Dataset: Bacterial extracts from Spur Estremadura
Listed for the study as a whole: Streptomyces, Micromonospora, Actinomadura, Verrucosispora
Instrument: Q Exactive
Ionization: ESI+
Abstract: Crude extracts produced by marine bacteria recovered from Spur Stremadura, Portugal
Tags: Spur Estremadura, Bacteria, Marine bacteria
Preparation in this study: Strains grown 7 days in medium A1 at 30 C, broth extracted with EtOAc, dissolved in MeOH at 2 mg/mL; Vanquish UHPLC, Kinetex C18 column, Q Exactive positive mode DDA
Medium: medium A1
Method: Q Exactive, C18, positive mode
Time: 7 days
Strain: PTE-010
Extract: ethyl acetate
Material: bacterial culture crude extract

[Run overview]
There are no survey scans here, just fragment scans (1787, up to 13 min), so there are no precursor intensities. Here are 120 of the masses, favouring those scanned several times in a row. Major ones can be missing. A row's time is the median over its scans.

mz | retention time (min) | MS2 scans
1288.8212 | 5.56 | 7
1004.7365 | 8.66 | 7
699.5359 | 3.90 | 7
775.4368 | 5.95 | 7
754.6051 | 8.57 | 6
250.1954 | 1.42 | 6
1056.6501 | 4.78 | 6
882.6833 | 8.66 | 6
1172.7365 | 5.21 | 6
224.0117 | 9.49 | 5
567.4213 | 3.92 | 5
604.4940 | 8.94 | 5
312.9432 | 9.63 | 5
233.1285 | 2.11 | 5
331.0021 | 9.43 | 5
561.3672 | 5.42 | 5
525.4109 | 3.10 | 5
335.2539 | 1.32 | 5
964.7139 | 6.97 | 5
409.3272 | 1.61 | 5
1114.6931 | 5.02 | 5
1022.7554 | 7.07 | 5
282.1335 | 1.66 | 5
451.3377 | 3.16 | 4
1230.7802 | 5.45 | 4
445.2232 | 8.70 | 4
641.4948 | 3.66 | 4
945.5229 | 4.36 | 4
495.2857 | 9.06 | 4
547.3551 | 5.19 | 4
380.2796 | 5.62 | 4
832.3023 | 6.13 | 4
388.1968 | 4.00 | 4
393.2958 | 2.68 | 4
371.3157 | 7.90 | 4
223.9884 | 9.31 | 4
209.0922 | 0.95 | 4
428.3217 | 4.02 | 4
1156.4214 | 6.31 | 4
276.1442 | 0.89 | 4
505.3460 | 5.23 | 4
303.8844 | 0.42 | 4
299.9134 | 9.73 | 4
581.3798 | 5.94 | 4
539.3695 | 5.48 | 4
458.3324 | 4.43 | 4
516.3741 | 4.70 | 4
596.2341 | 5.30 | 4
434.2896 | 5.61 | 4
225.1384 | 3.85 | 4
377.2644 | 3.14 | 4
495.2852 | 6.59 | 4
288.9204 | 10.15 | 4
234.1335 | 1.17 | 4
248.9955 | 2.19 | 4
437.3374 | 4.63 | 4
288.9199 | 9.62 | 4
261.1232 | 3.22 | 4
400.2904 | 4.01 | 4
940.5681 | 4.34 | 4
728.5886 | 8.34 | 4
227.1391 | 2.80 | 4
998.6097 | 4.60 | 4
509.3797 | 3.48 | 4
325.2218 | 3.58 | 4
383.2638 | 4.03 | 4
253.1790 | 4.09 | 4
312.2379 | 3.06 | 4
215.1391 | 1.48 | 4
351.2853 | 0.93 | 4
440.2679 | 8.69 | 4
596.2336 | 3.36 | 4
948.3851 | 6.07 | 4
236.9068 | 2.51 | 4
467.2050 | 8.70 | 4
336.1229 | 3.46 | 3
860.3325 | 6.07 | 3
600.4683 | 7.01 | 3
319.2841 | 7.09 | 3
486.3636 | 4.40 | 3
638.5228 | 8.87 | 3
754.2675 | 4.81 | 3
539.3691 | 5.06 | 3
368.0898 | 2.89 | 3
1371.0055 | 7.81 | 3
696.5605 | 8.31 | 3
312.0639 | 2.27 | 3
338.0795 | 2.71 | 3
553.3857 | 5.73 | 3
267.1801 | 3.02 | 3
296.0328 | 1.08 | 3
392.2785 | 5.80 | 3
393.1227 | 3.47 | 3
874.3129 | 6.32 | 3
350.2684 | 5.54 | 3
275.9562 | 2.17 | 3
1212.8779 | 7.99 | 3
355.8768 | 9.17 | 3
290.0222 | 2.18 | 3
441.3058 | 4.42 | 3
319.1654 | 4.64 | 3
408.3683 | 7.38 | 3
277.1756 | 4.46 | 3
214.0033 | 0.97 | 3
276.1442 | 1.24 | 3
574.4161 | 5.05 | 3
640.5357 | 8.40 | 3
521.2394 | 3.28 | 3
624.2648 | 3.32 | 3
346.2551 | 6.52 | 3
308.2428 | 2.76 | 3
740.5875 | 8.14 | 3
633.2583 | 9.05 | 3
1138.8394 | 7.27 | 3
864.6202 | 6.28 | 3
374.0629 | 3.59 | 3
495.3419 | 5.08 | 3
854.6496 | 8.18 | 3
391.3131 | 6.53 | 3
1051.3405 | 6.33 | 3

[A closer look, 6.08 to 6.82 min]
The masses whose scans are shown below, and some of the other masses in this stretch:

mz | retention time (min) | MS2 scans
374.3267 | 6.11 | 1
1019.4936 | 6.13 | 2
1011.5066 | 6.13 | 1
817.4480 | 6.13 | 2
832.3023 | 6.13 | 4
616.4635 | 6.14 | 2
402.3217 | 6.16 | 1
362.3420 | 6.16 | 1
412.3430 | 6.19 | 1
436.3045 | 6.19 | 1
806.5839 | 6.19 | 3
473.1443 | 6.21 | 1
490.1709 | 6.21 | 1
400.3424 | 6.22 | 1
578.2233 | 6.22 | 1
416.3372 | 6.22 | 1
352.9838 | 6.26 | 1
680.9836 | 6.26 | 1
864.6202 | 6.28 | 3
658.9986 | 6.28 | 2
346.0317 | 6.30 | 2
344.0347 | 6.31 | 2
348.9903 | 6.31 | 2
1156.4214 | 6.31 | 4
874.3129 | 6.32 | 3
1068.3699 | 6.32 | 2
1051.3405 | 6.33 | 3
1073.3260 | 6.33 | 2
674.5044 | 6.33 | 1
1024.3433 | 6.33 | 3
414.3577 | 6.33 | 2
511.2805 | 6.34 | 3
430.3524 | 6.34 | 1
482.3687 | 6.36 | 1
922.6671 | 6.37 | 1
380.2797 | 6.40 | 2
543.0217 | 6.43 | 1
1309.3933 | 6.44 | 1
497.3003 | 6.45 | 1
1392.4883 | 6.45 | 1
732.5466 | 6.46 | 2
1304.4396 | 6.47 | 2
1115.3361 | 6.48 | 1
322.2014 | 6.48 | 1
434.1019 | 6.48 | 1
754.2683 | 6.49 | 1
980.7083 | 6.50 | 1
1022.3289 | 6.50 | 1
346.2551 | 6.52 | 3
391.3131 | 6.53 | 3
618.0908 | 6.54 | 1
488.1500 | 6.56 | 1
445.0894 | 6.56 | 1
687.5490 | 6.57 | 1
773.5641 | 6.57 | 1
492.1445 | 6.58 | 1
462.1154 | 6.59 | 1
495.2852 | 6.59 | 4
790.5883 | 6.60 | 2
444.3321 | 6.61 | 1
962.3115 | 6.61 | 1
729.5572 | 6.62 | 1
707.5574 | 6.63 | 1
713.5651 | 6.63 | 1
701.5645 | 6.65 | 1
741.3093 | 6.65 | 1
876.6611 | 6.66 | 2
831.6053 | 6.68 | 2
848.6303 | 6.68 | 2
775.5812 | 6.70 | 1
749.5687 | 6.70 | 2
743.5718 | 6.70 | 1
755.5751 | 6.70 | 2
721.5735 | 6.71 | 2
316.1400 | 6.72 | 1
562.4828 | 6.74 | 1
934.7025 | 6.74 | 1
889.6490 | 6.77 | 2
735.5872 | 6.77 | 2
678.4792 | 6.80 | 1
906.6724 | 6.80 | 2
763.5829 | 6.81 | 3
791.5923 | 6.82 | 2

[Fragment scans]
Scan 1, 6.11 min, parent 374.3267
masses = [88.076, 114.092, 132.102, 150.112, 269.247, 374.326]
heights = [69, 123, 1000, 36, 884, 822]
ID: Assigned ions: 269.247 C17H33O2+, 132.102 C6H14NO2+. [M+H]+ of C21H43NO4; a weak lead is 2-[bis(2-hydroxyethyl)amino]ethyl pentadecanoate, CCCCCCCCCCCCCCC(=O)OCCN(CCO)CCO or something close to it.

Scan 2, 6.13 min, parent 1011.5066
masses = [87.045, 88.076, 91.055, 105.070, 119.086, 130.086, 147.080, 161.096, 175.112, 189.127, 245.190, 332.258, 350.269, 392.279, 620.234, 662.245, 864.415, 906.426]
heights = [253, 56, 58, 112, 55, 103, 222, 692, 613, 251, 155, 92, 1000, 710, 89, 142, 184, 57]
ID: Small ions: 119.086 C9H11+, 105.070 C8H9+, 91.055 C7H7+, 88.076 C4H10NO+, 87.045 C4H7O2+. Formula: undetermined. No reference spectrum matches.

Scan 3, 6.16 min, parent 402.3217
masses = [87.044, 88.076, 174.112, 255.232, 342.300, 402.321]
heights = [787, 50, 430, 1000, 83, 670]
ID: Fragments: 342.300 C20H40NO3+, 255.232 C16H31O2+, 174.112 C8H16NO3+, 88.076 C4H10NO+, 87.044 C4H7O2+. The ion is C22H44NO5+. Likely class: Fatty Acyls.

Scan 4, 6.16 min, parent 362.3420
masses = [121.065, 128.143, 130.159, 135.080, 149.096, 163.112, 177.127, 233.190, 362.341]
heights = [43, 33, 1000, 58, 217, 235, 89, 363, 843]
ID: Peaks explained: 233.190 C16H25O+, 163.112 C11H15O+, 130.159 C8H20N+. Likely formula C24H43NO ([M+H]+, ion C24H44NO+).

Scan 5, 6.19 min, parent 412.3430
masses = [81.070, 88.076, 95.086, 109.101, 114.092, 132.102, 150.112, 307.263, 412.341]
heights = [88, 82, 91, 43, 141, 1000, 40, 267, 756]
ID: Assigned product ions: 307.263 C20H35O2+, 132.102 C6H14NO2+, 114.092 C6H12NO+, 95.086 C7H11+, 88.076 C4H10NO+, 81.070 C6H9+. The ion is C24H46NO4+. Likely class: Fatty Acyls.

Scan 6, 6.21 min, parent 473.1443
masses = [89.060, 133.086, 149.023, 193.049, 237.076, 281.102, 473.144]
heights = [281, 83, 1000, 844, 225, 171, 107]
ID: Peaks explained: 237.076 C12H13O5+, 193.049 C10H9O4+, 149.023 C8H5O3+, 89.060 C4H9O2+. [M+H]+ of C24H24O10; a weak lead is O=C1OCCOCCOC(=O)c2ccccc2C(=O)OCCOCCOC(=O)c2ccccc21 or something close to it.
Candidates for C24H24O10 [M+H]+, with the chance of each: O=C1OCCOCCOC(=O)c2ccccc2C(=O)OCCOCCOC(=O)c2ccccc21 (0.26); O=C1OCCOCCOC(=O)c2ccc(cc2)C(=O)OCCOCCOC(=O)c2ccc1cc2 (0.10); not listed (0.64)

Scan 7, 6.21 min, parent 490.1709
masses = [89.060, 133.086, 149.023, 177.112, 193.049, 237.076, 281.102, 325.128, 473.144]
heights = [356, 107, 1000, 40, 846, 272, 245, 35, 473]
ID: Comes out with scan 6, and the two masses fit one molecule, C24H24O10, as [M+H]+ there and [M+NH4]+ here. The ion is then C24H28NO10+.

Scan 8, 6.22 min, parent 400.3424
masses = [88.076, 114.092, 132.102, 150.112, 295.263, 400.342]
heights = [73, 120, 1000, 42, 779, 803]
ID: Fragments: 295.263 C19H35O2+, 132.102 C6H14NO2+, 114.092 C6H12NO+. The ion is C23H46NO4+.

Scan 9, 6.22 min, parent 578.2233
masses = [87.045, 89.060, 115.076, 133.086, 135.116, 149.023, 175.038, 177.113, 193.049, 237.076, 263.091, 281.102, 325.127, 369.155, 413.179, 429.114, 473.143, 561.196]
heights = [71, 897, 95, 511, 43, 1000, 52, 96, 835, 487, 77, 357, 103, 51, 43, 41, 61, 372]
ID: Assigned product ions: 149.023 C8H5O3+, 89.060 C4H9O2+. Likely formula C28H32O12 ([M+NH4]+, ion C28H36NO12+).

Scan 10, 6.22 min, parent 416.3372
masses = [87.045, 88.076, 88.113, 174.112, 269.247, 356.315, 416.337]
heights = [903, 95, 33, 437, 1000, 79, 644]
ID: Peaks explained: 356.315 C21H42NO3+, 269.247 C17H33O2+, 174.112 C8H16NO3+, 88.076 C4H10NO+, 87.045 C4H7O2+. The ion is C23H46NO5+.
Candidates for C23H45NO5 [M+H]+, with the chance of each: CCCCCCCCCCCCCCC(=O)OCCN(CCO)CCOC(C)=O (in silico) (0.13); not listed (0.87)

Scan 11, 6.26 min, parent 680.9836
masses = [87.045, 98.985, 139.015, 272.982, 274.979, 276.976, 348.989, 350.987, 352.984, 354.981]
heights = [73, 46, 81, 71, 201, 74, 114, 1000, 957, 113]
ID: Reads as inorganic or metal-containing ion.

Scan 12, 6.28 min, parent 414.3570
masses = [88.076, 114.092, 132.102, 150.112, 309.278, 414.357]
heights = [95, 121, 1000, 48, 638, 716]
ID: Assigned product ions: 309.278 C20H37O2+, 150.112 C6H16NO3+, 132.102 C6H14NO2+, 114.092 C6H12NO+, 88.076 C4H10NO+. The ion is C24H48NO4+.

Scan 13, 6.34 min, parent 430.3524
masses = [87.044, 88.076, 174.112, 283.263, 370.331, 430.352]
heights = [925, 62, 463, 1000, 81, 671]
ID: Fragment formulas: 370.331 C22H44NO3+, 283.263 C18H35O2+, 174.112 C8H16NO3+, 87.044 C4H7O2+. The ion is C24H48NO5+. Likely class: Fatty Acyls.

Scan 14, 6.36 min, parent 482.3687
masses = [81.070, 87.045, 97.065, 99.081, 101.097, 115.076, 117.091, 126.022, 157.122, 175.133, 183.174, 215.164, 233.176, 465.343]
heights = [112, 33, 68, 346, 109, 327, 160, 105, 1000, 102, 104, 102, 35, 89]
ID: Peaks explained: 157.122 C9H17O2+, 115.076 C6H11O2+, 99.081 C6H11O+. Likely formula C24H48O8 ([M+NH4]+, ion C24H52NO8+).
Candidates for C24H48O8 [M+NH4]+, with the chance of each: C=CCOCC(C)OCC(C)OCC(C)OCC(C)OCC(C)OCC(C)OCC(C)O (in silico) (0.16); 1,5,9,13,17,21,25,29-octaoxacyclodotriacontane, C1COCCCOCCCOCCCOCCCOCCCOCCCOCCCOC1 (0.05); CCC(C)(C)C(=O)OCCCOCCCOCCCOCCCOCCCOCCCO (0.05); not listed (0.74)

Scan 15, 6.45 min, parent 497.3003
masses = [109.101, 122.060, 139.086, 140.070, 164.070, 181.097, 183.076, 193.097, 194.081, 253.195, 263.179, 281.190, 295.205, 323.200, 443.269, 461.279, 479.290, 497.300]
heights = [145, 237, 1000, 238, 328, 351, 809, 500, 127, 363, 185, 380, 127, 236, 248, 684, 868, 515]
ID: Fragment formulas: 479.290 C29H39N2O4+, 461.279 C29H37N2O3+, 281.190 C20H25O+, 193.097 C10H13N2O2+, 183.076 C8H11N2O3+, 139.086 C7H11N2O+. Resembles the [M+H]+ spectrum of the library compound (CCC1C(C)CC2C3CC4=CCC(=O)c5c(O)[nH]c(c5O)CCCNC(=O)C=CCC4C3C3OC3C12, m/z 495.2853); the precursor differs by +H2. Formula C29H40N2O5, [M+H]+. Probably two more hydrogens (a reduced form); the site is not known. The scaffold is a hypothesis.

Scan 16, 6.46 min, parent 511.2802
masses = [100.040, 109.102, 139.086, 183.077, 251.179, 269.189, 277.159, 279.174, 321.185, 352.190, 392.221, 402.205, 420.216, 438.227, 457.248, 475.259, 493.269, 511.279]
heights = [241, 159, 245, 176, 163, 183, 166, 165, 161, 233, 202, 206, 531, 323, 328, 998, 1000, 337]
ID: Assigned ions: 493.269 C29H37N2O5+, 475.259 C29H35N2O4+, 420.216 C26H30NO4+. Likely formula C29H38N2O6 ([M+H]+, ion C29H39N2O6+).

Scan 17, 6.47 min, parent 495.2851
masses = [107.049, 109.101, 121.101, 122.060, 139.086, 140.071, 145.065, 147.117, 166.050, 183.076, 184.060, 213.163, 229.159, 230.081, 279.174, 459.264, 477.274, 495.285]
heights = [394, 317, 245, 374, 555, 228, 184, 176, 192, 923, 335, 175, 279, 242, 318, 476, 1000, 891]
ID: Neutral losses: H2O to 477.274, 2 H2O to 459.264. Peaks explained: 477.274 C29H37N2O4+, 459.264 C29H35N2O3+, 183.076 C8H11N2O3+, 139.086 C7H11N2O+. Likely formula C29H38N2O5 ([M+H]+, ion C29H39N2O5+).

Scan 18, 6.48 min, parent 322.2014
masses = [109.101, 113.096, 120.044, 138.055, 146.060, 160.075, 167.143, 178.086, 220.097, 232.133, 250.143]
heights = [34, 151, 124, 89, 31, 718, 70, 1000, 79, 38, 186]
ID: Assigned ions: 250.143 C14H20NO3+, 178.086 C10H12NO2+, 160.075 C10H10NO+, 113.096 C7H13O+. Likely formula C18H27NO4 ([M+H]+, ion C18H28NO4+).

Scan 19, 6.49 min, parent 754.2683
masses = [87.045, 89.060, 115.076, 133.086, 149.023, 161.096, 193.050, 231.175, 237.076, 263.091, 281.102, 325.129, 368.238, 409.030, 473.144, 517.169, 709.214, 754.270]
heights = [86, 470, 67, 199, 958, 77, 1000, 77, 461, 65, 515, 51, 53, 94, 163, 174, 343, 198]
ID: Neutral losses: C2H7N to 709.214. Small ions: 89.060 C4H9O2+, 87.045 C4H7O2+. Commonly read as 89.060 (polyethylene glycol unit), though other structures fit. Candidate ion formulas, none certain: C31H49NO18P+ 0.21. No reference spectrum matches.

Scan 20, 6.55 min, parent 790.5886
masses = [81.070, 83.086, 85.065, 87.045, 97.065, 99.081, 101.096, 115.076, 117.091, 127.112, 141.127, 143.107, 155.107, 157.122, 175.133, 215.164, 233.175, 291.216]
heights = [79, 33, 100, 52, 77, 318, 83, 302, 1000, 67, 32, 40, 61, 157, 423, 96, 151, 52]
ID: Peaks explained: 175.133 C9H19O3+, 117.091 C6H13O2+, 99.081 C6H11O+. [M+NH4]+ of C39H80O14, probably CC(O)COC(C)COC(C)COC(C)COC(C)COC(C)COC(C)COC(C)COC(C)COC(C)COC(C)COC(C)COC(C)CO.
Candidates for C39H80O14 [M+NH4]+, with the chance of each: CC(O)COC(C)COC(C)COC(C)COC(C)COC(C)COC(C)COC(C)COC(C)COC(C)COC(C)COC(C)COC(C)CO (0.74); not listed (0.26)

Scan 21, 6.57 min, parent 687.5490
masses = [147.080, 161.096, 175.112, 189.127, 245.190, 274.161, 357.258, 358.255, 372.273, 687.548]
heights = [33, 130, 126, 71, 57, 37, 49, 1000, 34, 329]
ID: Candidate ion formulas, none certain: C38H75N2O8+ 0.16. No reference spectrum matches.

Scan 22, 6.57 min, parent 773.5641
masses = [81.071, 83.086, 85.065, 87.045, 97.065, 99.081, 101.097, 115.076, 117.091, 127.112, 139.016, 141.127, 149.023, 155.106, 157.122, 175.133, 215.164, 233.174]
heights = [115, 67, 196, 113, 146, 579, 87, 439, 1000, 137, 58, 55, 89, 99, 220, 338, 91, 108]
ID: Elutes with scan 20, and together they fit one molecule, C39H80O14, as [M+NH4]+ there and [M+H]+ here. Assigned product ions: 175.133 C9H19O3+, 117.091 C6H13O2+, 115.076 C6H11O2+, 99.081 C6H11O+. [M+H]+ of C39H80O14; best candidate, uncertain: CC(O)COC(C)COC(C)COC(C)COC(C)COC(C)COC(C)COC(C)COC(C)COC(C)COC(C)COC(C)COC(C)CO.
Candidates for C39H80O14 [M+H]+, with the chance of each: CC(O)COC(C)COC(C)COC(C)COC(C)COC(C)COC(C)COC(C)COC(C)COC(C)COC(C)COC(C)COC(C)CO (0.60); not listed (0.40)

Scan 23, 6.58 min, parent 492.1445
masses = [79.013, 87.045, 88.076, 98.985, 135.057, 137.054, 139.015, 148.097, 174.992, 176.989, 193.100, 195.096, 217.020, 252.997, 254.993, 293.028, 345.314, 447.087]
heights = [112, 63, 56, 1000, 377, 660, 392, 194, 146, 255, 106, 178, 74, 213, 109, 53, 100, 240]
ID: Neutral losses: C2H7N to 447.087. Small ions: 148.097 C6H14NO3+, 88.076 C4H10NO+, 87.045 C4H7O2+. Formula: undetermined. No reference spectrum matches.

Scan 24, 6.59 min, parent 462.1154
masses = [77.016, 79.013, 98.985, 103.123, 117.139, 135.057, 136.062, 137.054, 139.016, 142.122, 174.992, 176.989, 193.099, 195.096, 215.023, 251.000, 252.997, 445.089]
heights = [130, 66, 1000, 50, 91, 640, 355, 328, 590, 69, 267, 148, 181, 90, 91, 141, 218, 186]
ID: Neutral losses: NH3 to 445.089. Small ions: 117.139 C6H17N2+. Formula: undetermined. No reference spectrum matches.

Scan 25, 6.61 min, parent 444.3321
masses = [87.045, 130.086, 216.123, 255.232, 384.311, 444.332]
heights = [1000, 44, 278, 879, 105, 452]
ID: Neutral losses: C2H4O2 to 384.311. Best ion formula, uncertain: C24H46NO6+.

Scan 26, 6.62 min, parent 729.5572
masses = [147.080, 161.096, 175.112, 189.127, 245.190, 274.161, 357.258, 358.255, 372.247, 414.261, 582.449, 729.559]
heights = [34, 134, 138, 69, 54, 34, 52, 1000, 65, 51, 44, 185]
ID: Candidate ion formulas, none certain: C40H78N2O7P+ 0.10. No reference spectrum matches.

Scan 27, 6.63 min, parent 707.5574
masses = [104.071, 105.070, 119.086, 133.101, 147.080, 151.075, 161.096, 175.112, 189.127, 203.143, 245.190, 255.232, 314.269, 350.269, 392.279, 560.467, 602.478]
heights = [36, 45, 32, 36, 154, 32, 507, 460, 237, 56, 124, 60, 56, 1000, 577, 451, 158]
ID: Candidate ion formulas, none certain: C41H75N2O7+ 0.22. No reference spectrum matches.

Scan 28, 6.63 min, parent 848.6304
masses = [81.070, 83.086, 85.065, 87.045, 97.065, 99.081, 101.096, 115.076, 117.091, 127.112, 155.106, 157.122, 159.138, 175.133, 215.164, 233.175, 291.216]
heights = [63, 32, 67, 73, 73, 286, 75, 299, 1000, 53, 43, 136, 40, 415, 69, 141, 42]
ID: Peaks explained: 175.133 C9H19O3+, 117.091 C6H13O2+, 115.076 C6H11O2+. [M+NH4]+ of C42H86O15; best candidate, uncertain: CC(O)COC(C)COC(C)COC(C)COC(C)COC(C)COC(C)COC(C)COC(C)COC(C)COC(C)COC(C)COC(C)COC(C)CO.
Candidates for C42H86O15 [M+NH4]+, with the chance of each: CC(O)COC(C)COC(C)COC(C)COC(C)COC(C)COC(C)COC(C)COC(C)COC(C)COC(C)COC(C)COC(C)COC(C)CO (0.54); OCCCOCCCOCCCOCCCOCCCOCCCOCCCOCCCOCCCOCCCOCCCOCCCOCCCOCCCO (0.08); not listed (0.38)

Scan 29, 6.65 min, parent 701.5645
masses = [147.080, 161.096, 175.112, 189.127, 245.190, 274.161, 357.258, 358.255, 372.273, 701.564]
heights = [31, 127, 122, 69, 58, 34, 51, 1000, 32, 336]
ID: Candidate ion formulas, none certain: C39H77N2O8+ 0.17. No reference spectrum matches.

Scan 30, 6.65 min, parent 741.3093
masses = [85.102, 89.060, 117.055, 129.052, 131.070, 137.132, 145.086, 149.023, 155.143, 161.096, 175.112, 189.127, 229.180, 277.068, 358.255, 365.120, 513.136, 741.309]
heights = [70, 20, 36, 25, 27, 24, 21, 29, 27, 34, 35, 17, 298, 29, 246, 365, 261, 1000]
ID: Assigned ions: 365.120 C16H22NaO8+, 229.180 C13H25O3+. Likely formula C37H50O14 ([M+Na]+, ion C37H50NaO14+).

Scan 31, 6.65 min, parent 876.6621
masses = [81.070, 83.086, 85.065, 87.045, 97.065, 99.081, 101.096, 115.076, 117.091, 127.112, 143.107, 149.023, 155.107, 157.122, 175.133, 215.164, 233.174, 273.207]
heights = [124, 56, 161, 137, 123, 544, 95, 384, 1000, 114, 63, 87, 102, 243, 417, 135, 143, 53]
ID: Fragment formulas: 117.091 C6H13O2+, 99.081 C6H11O+. Likely formula C44H90O15 ([M+NH4]+, ion C44H94NO15+).

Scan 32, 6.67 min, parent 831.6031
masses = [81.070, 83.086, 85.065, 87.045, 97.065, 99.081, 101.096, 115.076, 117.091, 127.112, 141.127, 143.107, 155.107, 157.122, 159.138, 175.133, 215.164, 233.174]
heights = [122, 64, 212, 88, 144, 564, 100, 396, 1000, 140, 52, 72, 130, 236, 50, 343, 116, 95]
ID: Elutes with scan 28, and together they fit one molecule, C42H86O15, as [M+NH4]+ there and [M+H]+ here. [M+H]+ of C42H86O15, probably CC(O)COC(C)COC(C)COC(C)COC(C)COC(C)COC(C)COC(C)COC(C)COC(C)COC(C)COC(C)COC(C)COC(C)CO.
Candidates for C42H86O15 [M+H]+, with the chance of each: CC(O)COC(C)COC(C)COC(C)COC(C)COC(C)COC(C)COC(C)COC(C)COC(C)COC(C)COC(C)COC(C)COC(C)CO (0.71); OCCCOCCCOCCCOCCCOCCCOCCCOCCCOCCCOCCCOCCCOCCCOCCCOCCCOCCCO (0.03); not listed (0.26)

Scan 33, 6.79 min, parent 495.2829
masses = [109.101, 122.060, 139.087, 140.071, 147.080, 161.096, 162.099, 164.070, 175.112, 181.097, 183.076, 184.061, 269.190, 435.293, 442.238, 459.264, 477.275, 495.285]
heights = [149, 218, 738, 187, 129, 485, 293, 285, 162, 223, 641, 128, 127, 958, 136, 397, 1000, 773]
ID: Peaks explained: 477.275 C29H37N2O4+, 459.264 C29H35N2O3+, 183.076 C8H11N2O3+, 164.070 C9H10NO2+, 161.096 C11H13O+, 139.087 C7H11N2O+. Likely formula C29H38N2O5 ([M+H]+, ion C29H39N2O5+).
Candidates for C29H38N2O5 [M+H]+, with the chance of each: CCC1C(C)CC2C3CC4=CCC(=O)c5c(O)[nH]c(c5O)CCCNC(=O)C=CCC4C3C3OC3C12 (0.11); not listed (0.89)

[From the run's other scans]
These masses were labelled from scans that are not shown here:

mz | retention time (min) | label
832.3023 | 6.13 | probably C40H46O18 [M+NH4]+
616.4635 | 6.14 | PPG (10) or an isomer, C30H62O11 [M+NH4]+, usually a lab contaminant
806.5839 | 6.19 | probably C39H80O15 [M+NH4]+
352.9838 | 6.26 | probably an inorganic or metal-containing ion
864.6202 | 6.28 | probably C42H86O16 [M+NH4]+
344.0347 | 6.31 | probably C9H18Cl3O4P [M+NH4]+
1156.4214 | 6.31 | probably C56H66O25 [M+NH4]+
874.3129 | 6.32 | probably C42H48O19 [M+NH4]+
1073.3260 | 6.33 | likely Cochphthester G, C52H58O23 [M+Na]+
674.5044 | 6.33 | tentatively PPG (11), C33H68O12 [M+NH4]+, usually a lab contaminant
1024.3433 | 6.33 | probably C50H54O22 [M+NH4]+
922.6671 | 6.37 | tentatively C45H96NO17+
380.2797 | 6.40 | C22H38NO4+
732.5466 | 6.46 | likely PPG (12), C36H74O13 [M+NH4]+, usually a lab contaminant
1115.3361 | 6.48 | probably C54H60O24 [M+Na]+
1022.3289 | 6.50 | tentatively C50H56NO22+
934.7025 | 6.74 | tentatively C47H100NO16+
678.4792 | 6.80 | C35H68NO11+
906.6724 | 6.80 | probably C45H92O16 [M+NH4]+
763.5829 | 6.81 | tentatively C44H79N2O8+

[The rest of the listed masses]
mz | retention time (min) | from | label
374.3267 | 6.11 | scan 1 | tentatively 2-[bis(2-hydroxyethyl)amino]ethyl pentadecanoate or an isomer, C21H43NO4 [M+H]+
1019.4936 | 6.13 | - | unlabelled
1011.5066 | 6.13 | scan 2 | unlabelled
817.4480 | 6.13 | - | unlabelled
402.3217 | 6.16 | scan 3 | C22H44NO5+
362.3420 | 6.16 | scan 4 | probably C24H43NO [M+H]+
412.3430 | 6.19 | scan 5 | C24H46NO4+
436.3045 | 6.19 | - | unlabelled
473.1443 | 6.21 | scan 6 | tentatively O=C1OCCOCCOC(=O)c2ccccc2C(=O)OCCOCCOC(=O)c2ccccc21 or an isomer, C24H24O10 [M+H]+, usually a lab contaminant
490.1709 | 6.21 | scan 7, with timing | probably [M+NH4]+ of the molecule that gives 473.1443 (C24H24O10), usually a lab contaminant
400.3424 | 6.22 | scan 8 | C23H46NO4+
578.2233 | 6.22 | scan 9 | probably C28H32O12 [M+NH4]+
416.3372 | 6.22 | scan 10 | C23H46NO5+
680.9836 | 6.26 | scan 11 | probably an inorganic or metal-containing ion
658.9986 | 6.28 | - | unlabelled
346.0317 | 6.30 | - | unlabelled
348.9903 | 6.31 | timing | probably [M+Na]+ of the molecule that gives 344.0347 (C9H18Cl3O4P)
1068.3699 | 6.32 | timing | probably [M+NH4]+ of the molecule that gives 1073.3260 (likely Cochphthester G)
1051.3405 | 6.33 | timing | probably [M+H]+ of the molecule that gives 1073.3260 (likely Cochphthester G)
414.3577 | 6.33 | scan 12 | C24H48NO4+
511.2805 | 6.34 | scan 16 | probably C29H38N2O6 [M+H]+
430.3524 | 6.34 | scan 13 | C24H48NO5+
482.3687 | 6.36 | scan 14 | probably C24H48O8 [M+NH4]+
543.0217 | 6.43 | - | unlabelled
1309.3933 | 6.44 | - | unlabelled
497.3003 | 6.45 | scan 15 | probably C29H40N2O5 [M+H]+
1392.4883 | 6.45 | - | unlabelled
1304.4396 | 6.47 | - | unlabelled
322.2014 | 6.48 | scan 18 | probably C18H27NO4 [M+H]+
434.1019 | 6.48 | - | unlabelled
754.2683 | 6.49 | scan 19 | unlabelled
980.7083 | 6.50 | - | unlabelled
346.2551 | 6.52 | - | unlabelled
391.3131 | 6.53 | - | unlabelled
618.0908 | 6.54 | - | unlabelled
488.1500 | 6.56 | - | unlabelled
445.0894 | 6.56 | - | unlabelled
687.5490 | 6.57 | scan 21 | unlabelled
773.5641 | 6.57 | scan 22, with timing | probably [M+H]+ of the molecule that gives 790.5883 (C39H80O14), usually a lab contaminant
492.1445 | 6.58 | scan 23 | unlabelled
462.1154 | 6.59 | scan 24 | unlabelled
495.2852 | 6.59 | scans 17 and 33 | probably C29H38N2O5 [M+H]+
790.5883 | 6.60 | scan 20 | likely CC(O)COC(C)COC(C)COC(C)COC(C)COC(C)COC(C)COC(C)COC(C)COC(C)COC(C)COC(C)COC(C)CO, C39H80O14 [M+NH4]+, usually a lab contaminant
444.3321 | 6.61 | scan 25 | tentatively C24H46NO6+
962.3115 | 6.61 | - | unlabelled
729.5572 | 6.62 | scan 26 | unlabelled
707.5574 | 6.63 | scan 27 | unlabelled
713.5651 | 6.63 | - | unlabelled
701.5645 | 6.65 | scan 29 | unlabelled
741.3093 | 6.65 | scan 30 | probably C37H50O14 [M+Na]+
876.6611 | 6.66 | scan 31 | probably C44H90O15 [M+NH4]+
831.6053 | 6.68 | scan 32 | likely CC(O)COC(C)COC(C)COC(C)COC(C)COC(C)COC(C)COC(C)COC(C)COC(C)COC(C)COC(C)COC(C)COC(C)CO, C42H86O15 [M+H]+, usually a lab contaminant
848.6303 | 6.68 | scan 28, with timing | probably [M+NH4]+ of the molecule that gives 831.6053 (C42H86O15), usually a lab contaminant
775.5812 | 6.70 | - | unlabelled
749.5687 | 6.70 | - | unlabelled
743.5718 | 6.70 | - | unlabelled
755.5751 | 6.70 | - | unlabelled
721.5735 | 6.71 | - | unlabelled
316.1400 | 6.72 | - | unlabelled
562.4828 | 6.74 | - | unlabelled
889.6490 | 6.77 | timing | probably [M+H]+ of the molecule that gives 906.6724 (C45H92O16)
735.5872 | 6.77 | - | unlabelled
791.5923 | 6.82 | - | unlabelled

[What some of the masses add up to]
- At 6.21 min, 2 masses probably come from one molecule, tentatively O=C1OCCOCCOC(=O)c2ccccc2C(=O)OCCOCCOC(=O)c2ccccc21 or an isomer (C24H24O10), usually a lab contaminant: 473.1443 [M+H]+ and 490.1709 [M+NH4]+.
- At 6.31 min, 2 masses probably come from one molecule, C9H18Cl3O4P: 344.0347 [M+NH4]+ and 348.9903 [M+Na]+.
- At 6.33 min, 3 masses probably come from one molecule, likely Cochphthester G (C52H58O23): 1073.3260 [M+Na]+, 1051.3405 [M+H]+ and 1068.3699 [M+NH4]+.
- At 6.60 min, 2 masses probably come from one molecule, likely CC(O)COC(C)COC(C)COC(C)COC(C)COC(C)COC(C)COC(C)COC(C)COC(C)COC(C)COC(C)COC(C)CO (C39H80O14), usually a lab contaminant: 790.5883 [M+NH4]+ and 773.5641 [M+H]+.
- At 6.68 min, 2 masses probably come from one molecule, likely CC(O)COC(C)COC(C)COC(C)COC(C)COC(C)COC(C)COC(C)COC(C)COC(C)COC(C)COC(C)COC(C)COC(C)CO (C42H86O15), usually a lab contaminant: 831.6053 [M+H]+ and 848.6303 [M+NH4]+.
- At 6.80 min, 2 masses probably come from one molecule, C45H92O16: 906.6724 [M+NH4]+ and 889.6490 [M+H]+.